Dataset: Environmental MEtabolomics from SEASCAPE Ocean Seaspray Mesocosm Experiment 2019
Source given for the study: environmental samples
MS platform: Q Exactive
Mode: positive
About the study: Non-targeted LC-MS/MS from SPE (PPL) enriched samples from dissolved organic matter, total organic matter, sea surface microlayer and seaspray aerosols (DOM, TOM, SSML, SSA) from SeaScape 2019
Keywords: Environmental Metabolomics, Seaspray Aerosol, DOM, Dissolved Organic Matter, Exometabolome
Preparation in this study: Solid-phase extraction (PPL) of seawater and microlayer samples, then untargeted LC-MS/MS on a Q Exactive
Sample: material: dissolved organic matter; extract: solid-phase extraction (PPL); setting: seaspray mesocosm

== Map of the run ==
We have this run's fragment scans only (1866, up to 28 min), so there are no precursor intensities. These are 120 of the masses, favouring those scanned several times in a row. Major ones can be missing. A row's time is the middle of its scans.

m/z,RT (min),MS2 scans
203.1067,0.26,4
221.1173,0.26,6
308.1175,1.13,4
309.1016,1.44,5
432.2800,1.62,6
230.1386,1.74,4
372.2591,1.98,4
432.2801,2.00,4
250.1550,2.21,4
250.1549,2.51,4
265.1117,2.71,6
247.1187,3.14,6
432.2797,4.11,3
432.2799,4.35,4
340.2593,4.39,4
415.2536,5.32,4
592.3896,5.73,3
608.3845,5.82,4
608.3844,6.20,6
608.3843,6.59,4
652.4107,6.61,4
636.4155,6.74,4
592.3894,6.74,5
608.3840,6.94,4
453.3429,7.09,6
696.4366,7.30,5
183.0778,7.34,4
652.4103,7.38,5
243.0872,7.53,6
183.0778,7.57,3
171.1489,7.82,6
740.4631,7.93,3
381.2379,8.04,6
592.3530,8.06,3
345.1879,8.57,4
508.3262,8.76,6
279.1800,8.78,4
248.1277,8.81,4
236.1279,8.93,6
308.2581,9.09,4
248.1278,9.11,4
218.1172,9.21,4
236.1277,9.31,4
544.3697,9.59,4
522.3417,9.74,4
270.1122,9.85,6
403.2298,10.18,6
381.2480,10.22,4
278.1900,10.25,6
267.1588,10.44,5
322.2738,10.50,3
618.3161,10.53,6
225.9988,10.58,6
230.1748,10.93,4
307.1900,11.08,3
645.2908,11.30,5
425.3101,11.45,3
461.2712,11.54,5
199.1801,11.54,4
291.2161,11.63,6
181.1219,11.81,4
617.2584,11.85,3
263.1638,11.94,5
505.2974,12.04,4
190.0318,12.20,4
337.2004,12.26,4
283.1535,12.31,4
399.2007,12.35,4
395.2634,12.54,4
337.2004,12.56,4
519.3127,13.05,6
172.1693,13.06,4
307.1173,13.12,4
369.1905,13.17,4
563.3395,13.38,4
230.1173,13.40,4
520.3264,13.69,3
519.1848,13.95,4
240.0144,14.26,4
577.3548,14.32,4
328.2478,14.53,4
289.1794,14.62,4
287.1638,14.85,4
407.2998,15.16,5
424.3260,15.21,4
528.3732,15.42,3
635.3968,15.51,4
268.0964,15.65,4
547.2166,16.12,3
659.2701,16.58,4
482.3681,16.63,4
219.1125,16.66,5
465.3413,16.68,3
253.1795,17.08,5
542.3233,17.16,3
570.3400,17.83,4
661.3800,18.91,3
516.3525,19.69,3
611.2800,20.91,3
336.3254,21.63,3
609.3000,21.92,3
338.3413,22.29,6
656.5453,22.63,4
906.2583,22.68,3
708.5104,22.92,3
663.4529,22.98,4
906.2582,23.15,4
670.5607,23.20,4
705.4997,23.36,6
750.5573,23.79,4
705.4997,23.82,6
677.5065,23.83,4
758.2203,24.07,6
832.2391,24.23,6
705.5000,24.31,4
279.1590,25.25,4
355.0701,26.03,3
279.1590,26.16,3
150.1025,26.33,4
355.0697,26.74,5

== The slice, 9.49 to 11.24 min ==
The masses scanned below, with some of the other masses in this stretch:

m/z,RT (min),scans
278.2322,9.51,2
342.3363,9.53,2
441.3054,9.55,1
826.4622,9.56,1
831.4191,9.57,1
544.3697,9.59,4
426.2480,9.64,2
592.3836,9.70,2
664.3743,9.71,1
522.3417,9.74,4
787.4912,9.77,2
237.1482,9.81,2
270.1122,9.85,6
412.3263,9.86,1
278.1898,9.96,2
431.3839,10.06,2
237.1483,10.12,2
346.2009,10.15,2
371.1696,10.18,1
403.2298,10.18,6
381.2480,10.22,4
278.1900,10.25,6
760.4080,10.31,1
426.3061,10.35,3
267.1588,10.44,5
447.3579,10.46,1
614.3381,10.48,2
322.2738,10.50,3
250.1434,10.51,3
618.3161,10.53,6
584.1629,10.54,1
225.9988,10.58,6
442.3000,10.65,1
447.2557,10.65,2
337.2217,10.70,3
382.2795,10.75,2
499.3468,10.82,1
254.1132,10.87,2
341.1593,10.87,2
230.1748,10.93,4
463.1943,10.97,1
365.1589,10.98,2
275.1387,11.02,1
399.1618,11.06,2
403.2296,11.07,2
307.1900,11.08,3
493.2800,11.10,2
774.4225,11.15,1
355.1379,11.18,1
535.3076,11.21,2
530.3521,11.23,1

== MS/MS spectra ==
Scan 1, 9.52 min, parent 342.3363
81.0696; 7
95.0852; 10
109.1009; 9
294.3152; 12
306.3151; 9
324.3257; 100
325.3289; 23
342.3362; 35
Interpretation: Ion formula C21H44NO2+; adduct and structure open. Confidence 1.00.
Assigned peaks: 81.0696 C6H9+; 95.0852 C7H11+; 109.1009 C8H13+; 294.3152 C20H40N+; 306.3151 C21H40N+; 324.3257 C21H42NO+; 342.3362 precursor

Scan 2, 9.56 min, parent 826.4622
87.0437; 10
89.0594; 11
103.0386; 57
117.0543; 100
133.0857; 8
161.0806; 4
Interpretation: Tentatively COC(=O)COCCOCCOCCOCCOCCOCCOCCOCCOCCOCCOCCOCCOCCOCCOCCOCC(=O)O (C35H68O20, [M+NH4]+). Confidence 0.52. Class: Carboxylic acids and derivatives.
Assigned peaks: 87.0437 C4H7O2+; 89.0594 C4H9O2+; 103.0386 C4H7O3+; 117.0543 C5H9O3+; 133.0857 C6H13O3+; 161.0806 C7H13O4+
Ranked candidates for C35H68O20 [M+NH4]+: COC(=O)COCCOCCOCCOCCOCCOCCOCCOCCOCCOCCOCCOCCOCCOCCOCCOCC(=O)O (0.52); other (0.48)

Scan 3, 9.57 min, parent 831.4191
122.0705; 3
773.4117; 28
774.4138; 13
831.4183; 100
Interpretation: Appears at about the same time as scan 2, and the two masses fit one molecule, C35H68O20, as [M+NH4]+ there and [M+Na]+ here. So this ion is probably C35H68NaO20+.
Assigned peaks: 773.4117 C33H66NaO18+; 831.4183 precursor

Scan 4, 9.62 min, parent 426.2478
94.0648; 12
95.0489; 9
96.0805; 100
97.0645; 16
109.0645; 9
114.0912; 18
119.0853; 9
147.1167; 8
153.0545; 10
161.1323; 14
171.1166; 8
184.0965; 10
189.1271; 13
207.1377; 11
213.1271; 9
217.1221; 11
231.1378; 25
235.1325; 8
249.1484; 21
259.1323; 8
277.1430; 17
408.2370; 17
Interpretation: Ion formula C22H36NO7+; adduct and structure open. Confidence 0.93.
Assigned peaks: 94.0648 C6H8N+; 95.0489 C6H7O+; 96.0805 C6H10N+; 97.0645 C6H9O+; 109.0645 C7H9O+; 114.0912 C6H12NO+; 119.0853 C9H11+; 147.1167 C11H15+; 153.0545 C8H9O3+; 161.1323 C12H17+; 171.1166 C13H15+; 184.0965 C9H14NO3+; 189.1271 C13H17O+; 207.1377 C13H19O2+; 213.1271 C15H17O+; 217.1221 C14H17O2+; 231.1378 C15H19O2+; 235.1325 C14H19O3+; 249.1484 C15H21O3+; 277.1430 C16H21O4+; 408.2370 C22H34NO6+

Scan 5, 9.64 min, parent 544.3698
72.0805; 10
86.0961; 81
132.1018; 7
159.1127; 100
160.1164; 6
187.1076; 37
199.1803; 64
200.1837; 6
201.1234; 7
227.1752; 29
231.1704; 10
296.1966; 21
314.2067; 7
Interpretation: Ion C26H50N5O7+, likely [M+H]+ of C26H49N5O7; structure open. Confidence 0.99. Class: Carboxylic acids and derivatives.
Assigned peaks: 72.0805 C4H10N+; 86.0961 C5H12N+; 132.1018 C6H14NO2+; 159.1127 C7H15N2O2+; 187.1076 C8H15N2O3+; 199.1803 C11H23N2O+; 201.1234 C9H17N2O3+; 227.1752 C12H23N2O2+; 231.1704 C11H23N2O3+; 296.1966 C15H26N3O3+; 314.2067 C15H28N3O4+

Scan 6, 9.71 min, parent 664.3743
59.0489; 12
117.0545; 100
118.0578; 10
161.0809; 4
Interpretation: Ion formula probably C28H58NO16+. Confidence 0.54. Class: Carboxylic acids and derivatives.
Assigned peaks: 59.0489 C3H7O+; 117.0545 C5H9O3+; 161.0809 C7H13O4+
Ranked candidates for C28H54O16 [M+NH4]+: O=C(O)CCOCCOCCOCCOCCOCCOCCOCCOCCOCCOCCOCCOCCC(=O)O (0.11); COC(=O)COCCOCCOCCOCCOCCOCCOCCOCCOCCOCCOCCOCC(=O)OC (0.03); other (0.86)

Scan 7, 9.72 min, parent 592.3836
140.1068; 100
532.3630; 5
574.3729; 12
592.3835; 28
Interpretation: Ion formula C33H54NO8+; adduct and structure open. Confidence 0.91.
Assigned peaks: 140.1068 C8H14NO+; 532.3630 C31H50NO6+; 574.3729 C33H52NO7+; 592.3835 precursor

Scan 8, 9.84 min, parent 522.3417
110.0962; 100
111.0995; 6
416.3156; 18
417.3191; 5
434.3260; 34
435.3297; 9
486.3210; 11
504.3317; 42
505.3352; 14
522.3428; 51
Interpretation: Ion formula probably C29H48NO7+. Confidence 0.70.
Assigned peaks: 110.0962 C7H12N+; 416.3156 C26H42NO3+; 434.3260 C26H44NO4+; 486.3210 C29H44NO5+; 504.3317 C29H46NO6+; 522.3428 precursor

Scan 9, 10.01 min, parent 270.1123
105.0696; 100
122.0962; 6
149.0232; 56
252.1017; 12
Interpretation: Ion C16H16NO3+, likely [M+H]+ of C16H15NO3; structure open. Confidence 1.00. Class: Benzene and substituted derivatives.
Assigned peaks: 105.0696 C8H9+; 122.0962 C8H12N+; 149.0232 C8H5O3+; 252.1017 C16H14NO2+
Ranked candidates for C16H15NO3 [M+H]+: N-Phenethyl-phthalamic acid, O=C(O)c1ccccc1C(=O)NCCc1ccccc1 (0.48); other (0.52)

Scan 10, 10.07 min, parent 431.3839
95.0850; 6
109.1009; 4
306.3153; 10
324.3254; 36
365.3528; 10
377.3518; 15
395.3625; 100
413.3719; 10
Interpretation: Ion C24H51N2O4+, likely [M+H]+ of C24H50N2O4; structure open. Confidence 0.89.
Assigned peaks: 95.0850 C7H11+; 109.1009 C8H13+; 306.3153 C21H40N+; 324.3254 C21H42NO+; 365.3528 C23H45N2O+; 377.3518 C24H45N2O+; 395.3625 C24H47N2O2+; 413.3719 C24H49N2O3+

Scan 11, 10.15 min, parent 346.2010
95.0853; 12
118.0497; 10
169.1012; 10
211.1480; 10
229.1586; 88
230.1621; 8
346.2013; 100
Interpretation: Ion formula C20H28NO4+; adduct and structure open. Confidence 1.00.
Assigned peaks: 95.0853 C7H11+; 118.0497 C4H8NO3+; 169.1012 C13H13+; 211.1480 C16H19+; 229.1586 C16H21O+; 346.2013 precursor

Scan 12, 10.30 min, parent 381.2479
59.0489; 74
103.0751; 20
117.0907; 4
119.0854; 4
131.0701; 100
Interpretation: Ion C18H37O8+, likely [M+H]+ of C18H36O8; structure open. Confidence 0.93. Class: Organooxygen compounds.
Assigned peaks: 59.0489 C3H7O+; 103.0751 C5H11O2+; 117.0907 C6H13O2+; 119.0854 C9H11+; 131.0701 C6H11O3+
Ranked candidates for C18H36O8 [M+H]+: CC(O)COC(C)COC(C)COC(C)COC(C)COC(C)C(=O)O (in silico) (0.18); CC(O)COC(C)COC(C)COC(C)C(=O)OC(C)COC(C)CO (0.05); CC(O)COC(C)COC(C)COC(C)COC(C)COCCC(=O)O (0.03); other (0.74)

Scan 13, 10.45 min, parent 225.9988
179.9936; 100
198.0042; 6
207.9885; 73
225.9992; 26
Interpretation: [M+H]+ of C9H7NO2S2, probably 2-(1,3-benzothiazol-2-ylsulfanyl)acetic acid, O=C(O)CSc1nc2ccccc2s1. Confidence 0.79. Class: Benzothiazoles.
Assigned peaks: 179.9936 C8H6NS2+; 198.0042 C8H8NOS2+; 207.9885 C9H6NOS2+; 225.9992 precursor
Ranked candidates for C9H7NO2S2 [M+H]+: 2-(1,3-benzothiazol-2-ylsulfanyl)acetic acid, O=C(O)CSc1nc2ccccc2s1 (0.79); other (0.21)

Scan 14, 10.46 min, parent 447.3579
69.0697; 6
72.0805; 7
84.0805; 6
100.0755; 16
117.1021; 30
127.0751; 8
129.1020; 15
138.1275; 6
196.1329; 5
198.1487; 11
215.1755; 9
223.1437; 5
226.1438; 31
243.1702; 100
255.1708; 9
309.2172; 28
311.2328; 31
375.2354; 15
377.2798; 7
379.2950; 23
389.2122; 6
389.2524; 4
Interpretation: Mass differences fit C5H8 to 379.2950. Ranked ion formulas (unconfirmed): C27H47N2O3+, score 0.65. Top candidate: [M+H]+ of C27H46N2O3. Under C27H47N2O3+: assigned product ions: 379.2950 C22H39N2O3+, 377.2798 C22H37N2O3+, 311.2328 C17H31N2O3+, 309.2172 C17H29N2O3+, 243.1702 C12H23N2O3+, 226.1438 C12H20NO3+, 223.1437 C12H19N2O2+, 215.1755 C11H23N2O2+, 198.1487 C11H20NO2+, 196.1329 C11H18NO2+, 138.1275 C9H16N+, 129.1020 C6H13N2O+, 127.0751 C7H11O2+, 117.1021 C5H13N2O+, 100.0755 C5H10NO+, 84.0805 C5H10N+, 72.0805 C4H10N+, 69.0697 C5H9+. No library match.

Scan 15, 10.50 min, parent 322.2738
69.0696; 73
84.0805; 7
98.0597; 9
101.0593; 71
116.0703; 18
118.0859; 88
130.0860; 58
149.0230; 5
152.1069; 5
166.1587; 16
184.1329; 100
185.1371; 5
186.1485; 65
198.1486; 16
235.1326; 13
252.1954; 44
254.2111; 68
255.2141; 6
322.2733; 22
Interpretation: Ion C20H36NO2+, likely [M+H]+ of C20H35NO2; structure open. Confidence 0.87.
Assigned peaks: 69.0696 C5H9+; 84.0805 C5H10N+; 98.0597 C5H8NO+; 101.0593 C5H9O2+; 116.0703 C5H10NO2+; 118.0859 C5H12NO2+; 130.0860 C6H12NO2+; 152.1069 C9H14NO+; 166.1587 C11H20N+; 184.1329 C10H18NO2+; 186.1485 C10H20NO2+; 198.1486 C11H20NO2+; 252.1954 C15H26NO2+; 254.2111 C15H28NO2+; 322.2733 precursor

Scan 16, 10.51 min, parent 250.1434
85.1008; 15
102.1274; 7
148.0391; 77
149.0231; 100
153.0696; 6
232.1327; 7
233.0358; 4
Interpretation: Ion formula C14H20NO3+; adduct and structure open. Confidence 1.00. Class: Benzene and substituted derivatives.
Assigned peaks: 85.1008 C6H13+; 102.1274 C6H16N+; 148.0391 C8H6NO2+; 149.0231 C8H5O3+; 153.0696 C12H9+; 232.1327 C14H18NO2+

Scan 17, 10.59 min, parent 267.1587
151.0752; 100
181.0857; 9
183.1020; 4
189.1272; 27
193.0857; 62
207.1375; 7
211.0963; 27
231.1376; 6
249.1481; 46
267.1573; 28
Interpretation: Ion formula C15H23O4+; adduct and structure open. Confidence 1.00.
Assigned peaks: 151.0752 C9H11O2+; 181.0857 C10H13O3+; 183.1020 C10H15O3+; 189.1272 C13H17O+; 193.0857 C11H13O3+; 207.1375 C13H19O2+; 211.0963 C11H15O4+; 231.1376 C15H19O2+; 249.1481 C15H21O3+; 267.1573 precursor

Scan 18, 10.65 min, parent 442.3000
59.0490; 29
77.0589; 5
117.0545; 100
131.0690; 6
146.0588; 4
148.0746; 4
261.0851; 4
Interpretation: Ion C20H44NO9+, likely [M+NH4]+ of C20H40O9; structure open. Confidence 0.77.
Assigned peaks: 59.0490 C3H7O+; 77.0589 C3H9O2+; 117.0545 C5H9O3+; 131.0690 C6H11O3+
Ranked candidates for C20H40O9 [M+NH4]+: CCC(C)COCCOCCOCCOCCOCCOCCOCC(=O)OC (0.29); COCCOCCOCCOCCOCCOCCOCCC(=O)OC(C)(C)C (0.24); CCCCCOCCOCCOCCOCCOCCOCCOCC(=O)OC (0.05); other (0.42)

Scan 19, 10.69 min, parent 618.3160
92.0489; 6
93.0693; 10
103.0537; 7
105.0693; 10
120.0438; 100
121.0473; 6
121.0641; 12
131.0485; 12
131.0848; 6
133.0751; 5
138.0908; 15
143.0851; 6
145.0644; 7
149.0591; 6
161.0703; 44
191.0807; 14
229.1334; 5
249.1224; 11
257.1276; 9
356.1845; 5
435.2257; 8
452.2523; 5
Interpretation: Ion C35H44N3O7+, likely [M+H]+ of C35H43N3O7; structure open. Confidence 0.85.
Assigned peaks: 92.0489 C6H6N+; 93.0693 C7H9+; 103.0537 C8H7+; 105.0693 C8H9+; 120.0438 C7H6NO+; 121.0641 C8H9O+; 131.0485 C9H7O+; 131.0848 C10H11+; 133.0751 C8H9N2+; 138.0908 C8H12NO+; 143.0851 C11H11+; 145.0644 C10H9O+; 149.0591 C9H9O2+; 161.0703 C9H9N2O+; 191.0807 C10H11N2O2+; 229.1334 C14H17N2O+; 249.1224 C13H17N2O3+; 257.1276 C15H17N2O2+; 356.1845 C21H26NO4+; 435.2257 C26H31N2O4+; 452.2523 C26H34N3O4+

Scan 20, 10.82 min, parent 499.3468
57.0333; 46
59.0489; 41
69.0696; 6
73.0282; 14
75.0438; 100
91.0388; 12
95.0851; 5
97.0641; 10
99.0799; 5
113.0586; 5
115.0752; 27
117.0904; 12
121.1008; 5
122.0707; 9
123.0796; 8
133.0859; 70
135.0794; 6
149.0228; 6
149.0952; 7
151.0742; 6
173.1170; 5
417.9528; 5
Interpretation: Ion C24H51O10+, likely [M+H]+ of C24H50O10; structure open. Confidence 0.90.
Assigned peaks: 57.0333 C3H5O+; 59.0489 C3H7O+; 69.0696 C5H9+; 73.0282 C3H5O2+; 75.0438 C3H7O2+; 91.0388 C3H7O3+; 95.0851 C7H11+; 97.0641 C6H9O+; 99.0799 C6H11O+; 113.0586 C6H9O2+; 115.0752 C6H11O2+; 117.0904 C6H13O2+; 121.1008 C9H13+; 123.0796 C8H11O+; 133.0859 C6H13O3+; 135.0794 C9H11O+; 149.0228 C8H5O3+; 149.0952 C10H13O+; 151.0742 C9H11O2+; 173.1170 C9H17O3+

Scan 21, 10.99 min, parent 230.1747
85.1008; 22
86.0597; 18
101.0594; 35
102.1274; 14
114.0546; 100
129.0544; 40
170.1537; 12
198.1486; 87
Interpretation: Ion C12H24NO3+, likely [M+H]+ of C12H23NO3; structure open. Confidence 0.99. Class: Fatty Acyls.
Assigned peaks: 85.1008 C6H13+; 86.0597 C4H8NO+; 101.0594 C5H9O2+; 102.1274 C6H16N+; 114.0546 C5H8NO2+; 129.0544 C6H9O3+; 170.1537 C10H20NO+; 198.1486 C11H20NO2+

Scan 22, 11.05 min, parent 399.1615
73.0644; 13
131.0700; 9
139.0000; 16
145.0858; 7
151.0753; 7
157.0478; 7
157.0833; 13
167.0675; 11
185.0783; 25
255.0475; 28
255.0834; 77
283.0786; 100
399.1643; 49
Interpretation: Ion C17H28NaO9+, likely [M+Na]+ of C17H28O9; structure open. Confidence 0.96.
Assigned peaks: 73.0644 C4H9O+; 131.0700 C6H11O3+; 139.0000 C4H4NaO4+; 145.0858 C7H13O3+; 151.0753 C9H11O2+; 157.0833 C6H14NaO3+; 167.0675 C7H12NaO3+; 185.0783 C7H14NaO4+; 255.0475 C9H12NaO7+; 255.0834 C10H16NaO6+; 283.0786 C11H16NaO7+; 399.1643 precursor

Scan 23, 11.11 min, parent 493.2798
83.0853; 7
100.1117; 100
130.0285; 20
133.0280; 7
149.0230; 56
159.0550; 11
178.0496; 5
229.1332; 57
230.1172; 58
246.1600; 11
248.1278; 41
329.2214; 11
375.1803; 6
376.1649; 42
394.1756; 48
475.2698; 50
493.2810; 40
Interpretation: Ion formula C28H37N4O4+; adduct and structure open. Confidence 0.96. Class: Benzene and substituted derivatives.
Assigned peaks: 83.0853 C6H11+; 100.1117 C6H14N+; 133.0280 C8H5O2+; 149.0230 C8H5O3+; 159.0550 C9H7N2O+; 178.0496 C9H8NO3+; 229.1332 C14H17N2O+; 230.1172 C14H16NO2+; 246.1600 C14H20N3O+; 248.1278 C14H18NO3+; 329.2214 C20H29N2O2+; 375.1803 C22H23N4O2+; 376.1649 C22H22N3O3+; 394.1756 C22H24N3O4+; 475.2698 C28H35N4O3+; 493.2810 precursor

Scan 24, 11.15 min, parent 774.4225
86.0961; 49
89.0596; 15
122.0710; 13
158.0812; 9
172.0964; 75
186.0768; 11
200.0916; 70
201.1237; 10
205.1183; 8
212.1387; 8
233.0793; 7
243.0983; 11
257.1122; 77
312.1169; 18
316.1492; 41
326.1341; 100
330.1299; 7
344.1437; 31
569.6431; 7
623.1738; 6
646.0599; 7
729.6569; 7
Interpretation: Low-mass fragments fit 172.0964 C8H14NO3+, 158.0812 C7H12NO3+, 122.0710 C6H8N3+, 89.0596 C4H9O2+, 86.0961 C5H12N+. Formula: undetermined. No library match.

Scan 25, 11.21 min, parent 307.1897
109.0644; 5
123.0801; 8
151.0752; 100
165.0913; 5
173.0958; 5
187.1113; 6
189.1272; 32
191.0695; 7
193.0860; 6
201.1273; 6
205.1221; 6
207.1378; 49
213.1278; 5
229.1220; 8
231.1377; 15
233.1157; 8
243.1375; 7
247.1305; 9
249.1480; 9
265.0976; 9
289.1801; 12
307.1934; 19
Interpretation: Ion formula C18H27O4+; adduct and structure open. Confidence 0.98.
Assigned peaks: 109.0644 C7H9O+; 123.0801 C8H11O+; 151.0752 C9H11O2+; 165.0913 C10H13O2+; 173.0958 C12H13O+; 187.1113 C13H15O+; 189.1272 C13H17O+; 191.0695 C11H11O3+; 193.0860 C11H13O3+; 201.1273 C14H17O+; 205.1221 C13H17O2+; 207.1378 C13H19O2+; 213.1278 C15H17O+; 229.1220 C15H17O2+; 231.1377 C15H19O2+; 243.1375 C16H19O2+; 249.1480 C15H21O3+; 289.1801 C18H25O3+

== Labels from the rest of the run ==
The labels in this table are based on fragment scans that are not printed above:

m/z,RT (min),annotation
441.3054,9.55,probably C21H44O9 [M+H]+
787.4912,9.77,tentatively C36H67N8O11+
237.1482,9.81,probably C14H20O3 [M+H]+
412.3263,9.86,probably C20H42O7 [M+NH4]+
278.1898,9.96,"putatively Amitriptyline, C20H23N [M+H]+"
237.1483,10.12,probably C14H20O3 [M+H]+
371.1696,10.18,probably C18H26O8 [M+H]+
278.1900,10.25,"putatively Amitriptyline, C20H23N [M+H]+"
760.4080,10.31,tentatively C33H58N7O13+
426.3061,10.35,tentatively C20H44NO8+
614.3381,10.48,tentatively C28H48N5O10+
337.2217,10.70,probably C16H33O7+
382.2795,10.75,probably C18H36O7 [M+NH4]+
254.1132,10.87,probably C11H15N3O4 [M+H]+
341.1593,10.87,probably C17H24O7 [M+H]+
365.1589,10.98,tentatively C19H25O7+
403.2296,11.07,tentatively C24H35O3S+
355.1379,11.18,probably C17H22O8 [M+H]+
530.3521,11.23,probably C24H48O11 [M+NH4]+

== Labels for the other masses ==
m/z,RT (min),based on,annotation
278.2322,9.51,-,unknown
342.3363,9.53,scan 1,C21H44NO2+
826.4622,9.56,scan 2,"tentatively COC(=O)COCCOCCOCCOCCOCCOCCOCCOCCOCCOCCOCCOCCOCCOCCOCCOCC(=O)O, C35H68O20 [M+NH4]+, usually a lab contaminant"
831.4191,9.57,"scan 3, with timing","probably [M+Na]+ of the molecule that gives 826.4622 (C35H68O20), usually a lab contaminant"
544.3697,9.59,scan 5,probably C26H49N5O7 [M+H]+
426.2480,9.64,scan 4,C22H36NO7+
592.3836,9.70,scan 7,C33H54NO8+
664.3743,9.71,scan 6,tentatively C28H58NO16+
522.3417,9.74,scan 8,tentatively C29H48NO7+
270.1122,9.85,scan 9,probably C16H15NO3 [M+H]+
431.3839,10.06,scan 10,probably C24H50N2O4 [M+H]+
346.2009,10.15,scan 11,C20H28NO4+
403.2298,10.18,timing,probably [M+Na]+ of the molecule that gives 381.2480 (C18H36O8)
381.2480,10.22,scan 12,probably C18H36O8 [M+H]+
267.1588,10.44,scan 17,C15H23O4+
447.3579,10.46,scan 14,unknown
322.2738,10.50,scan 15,probably C20H35NO2 [M+H]+
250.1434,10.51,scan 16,C14H20NO3+
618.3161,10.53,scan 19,probably C35H43N3O7 [M+H]+
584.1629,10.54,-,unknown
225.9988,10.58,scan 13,"likely 2-(1,3-benzothiazol-2-ylsulfanyl)acetic acid, C9H7NO2S2 [M+H]+, usually a lab contaminant"
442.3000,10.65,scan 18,probably C20H40O9 [M+NH4]+
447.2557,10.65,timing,probably [M+Na]+ of the molecule that gives 442.3000 (C20H40O9)
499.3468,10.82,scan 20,probably C24H50O10 [M+H]+
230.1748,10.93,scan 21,probably C12H23NO3 [M+H]+
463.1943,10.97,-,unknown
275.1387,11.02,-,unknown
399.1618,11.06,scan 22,probably C17H28O9 [M+Na]+
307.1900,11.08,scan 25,C18H27O4+
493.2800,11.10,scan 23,C28H37N4O4+
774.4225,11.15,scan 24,unknown
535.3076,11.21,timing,probably [M+Na]+ of the molecule that gives 530.3521 (C24H48O11)

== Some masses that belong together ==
- At 9.56 min, 2 masses probably come from one molecule, tentatively COC(=O)COCCOCCOCCOCCOCCOCCOCCOCCOCCOCCOCCOCCOCCOCCOCCOCC(=O)O (C35H68O20), usually a lab contaminant: 826.4622 [M+NH4]+ and 831.4191 [M+Na]+.
- At 10.22 min, 2 masses probably come from one molecule, C18H36O8: 381.2480 [M+H]+ and 403.2298 [M+Na]+.
- At 10.65 min, 2 masses probably come from one molecule, C20H40O9: 442.3000 [M+NH4]+ and 447.2557 [M+Na]+.
- At 11.23 min, 2 masses probably come from one molecule, C24H48O11: 530.3521 [M+NH4]+ and 535.3076 [M+Na]+.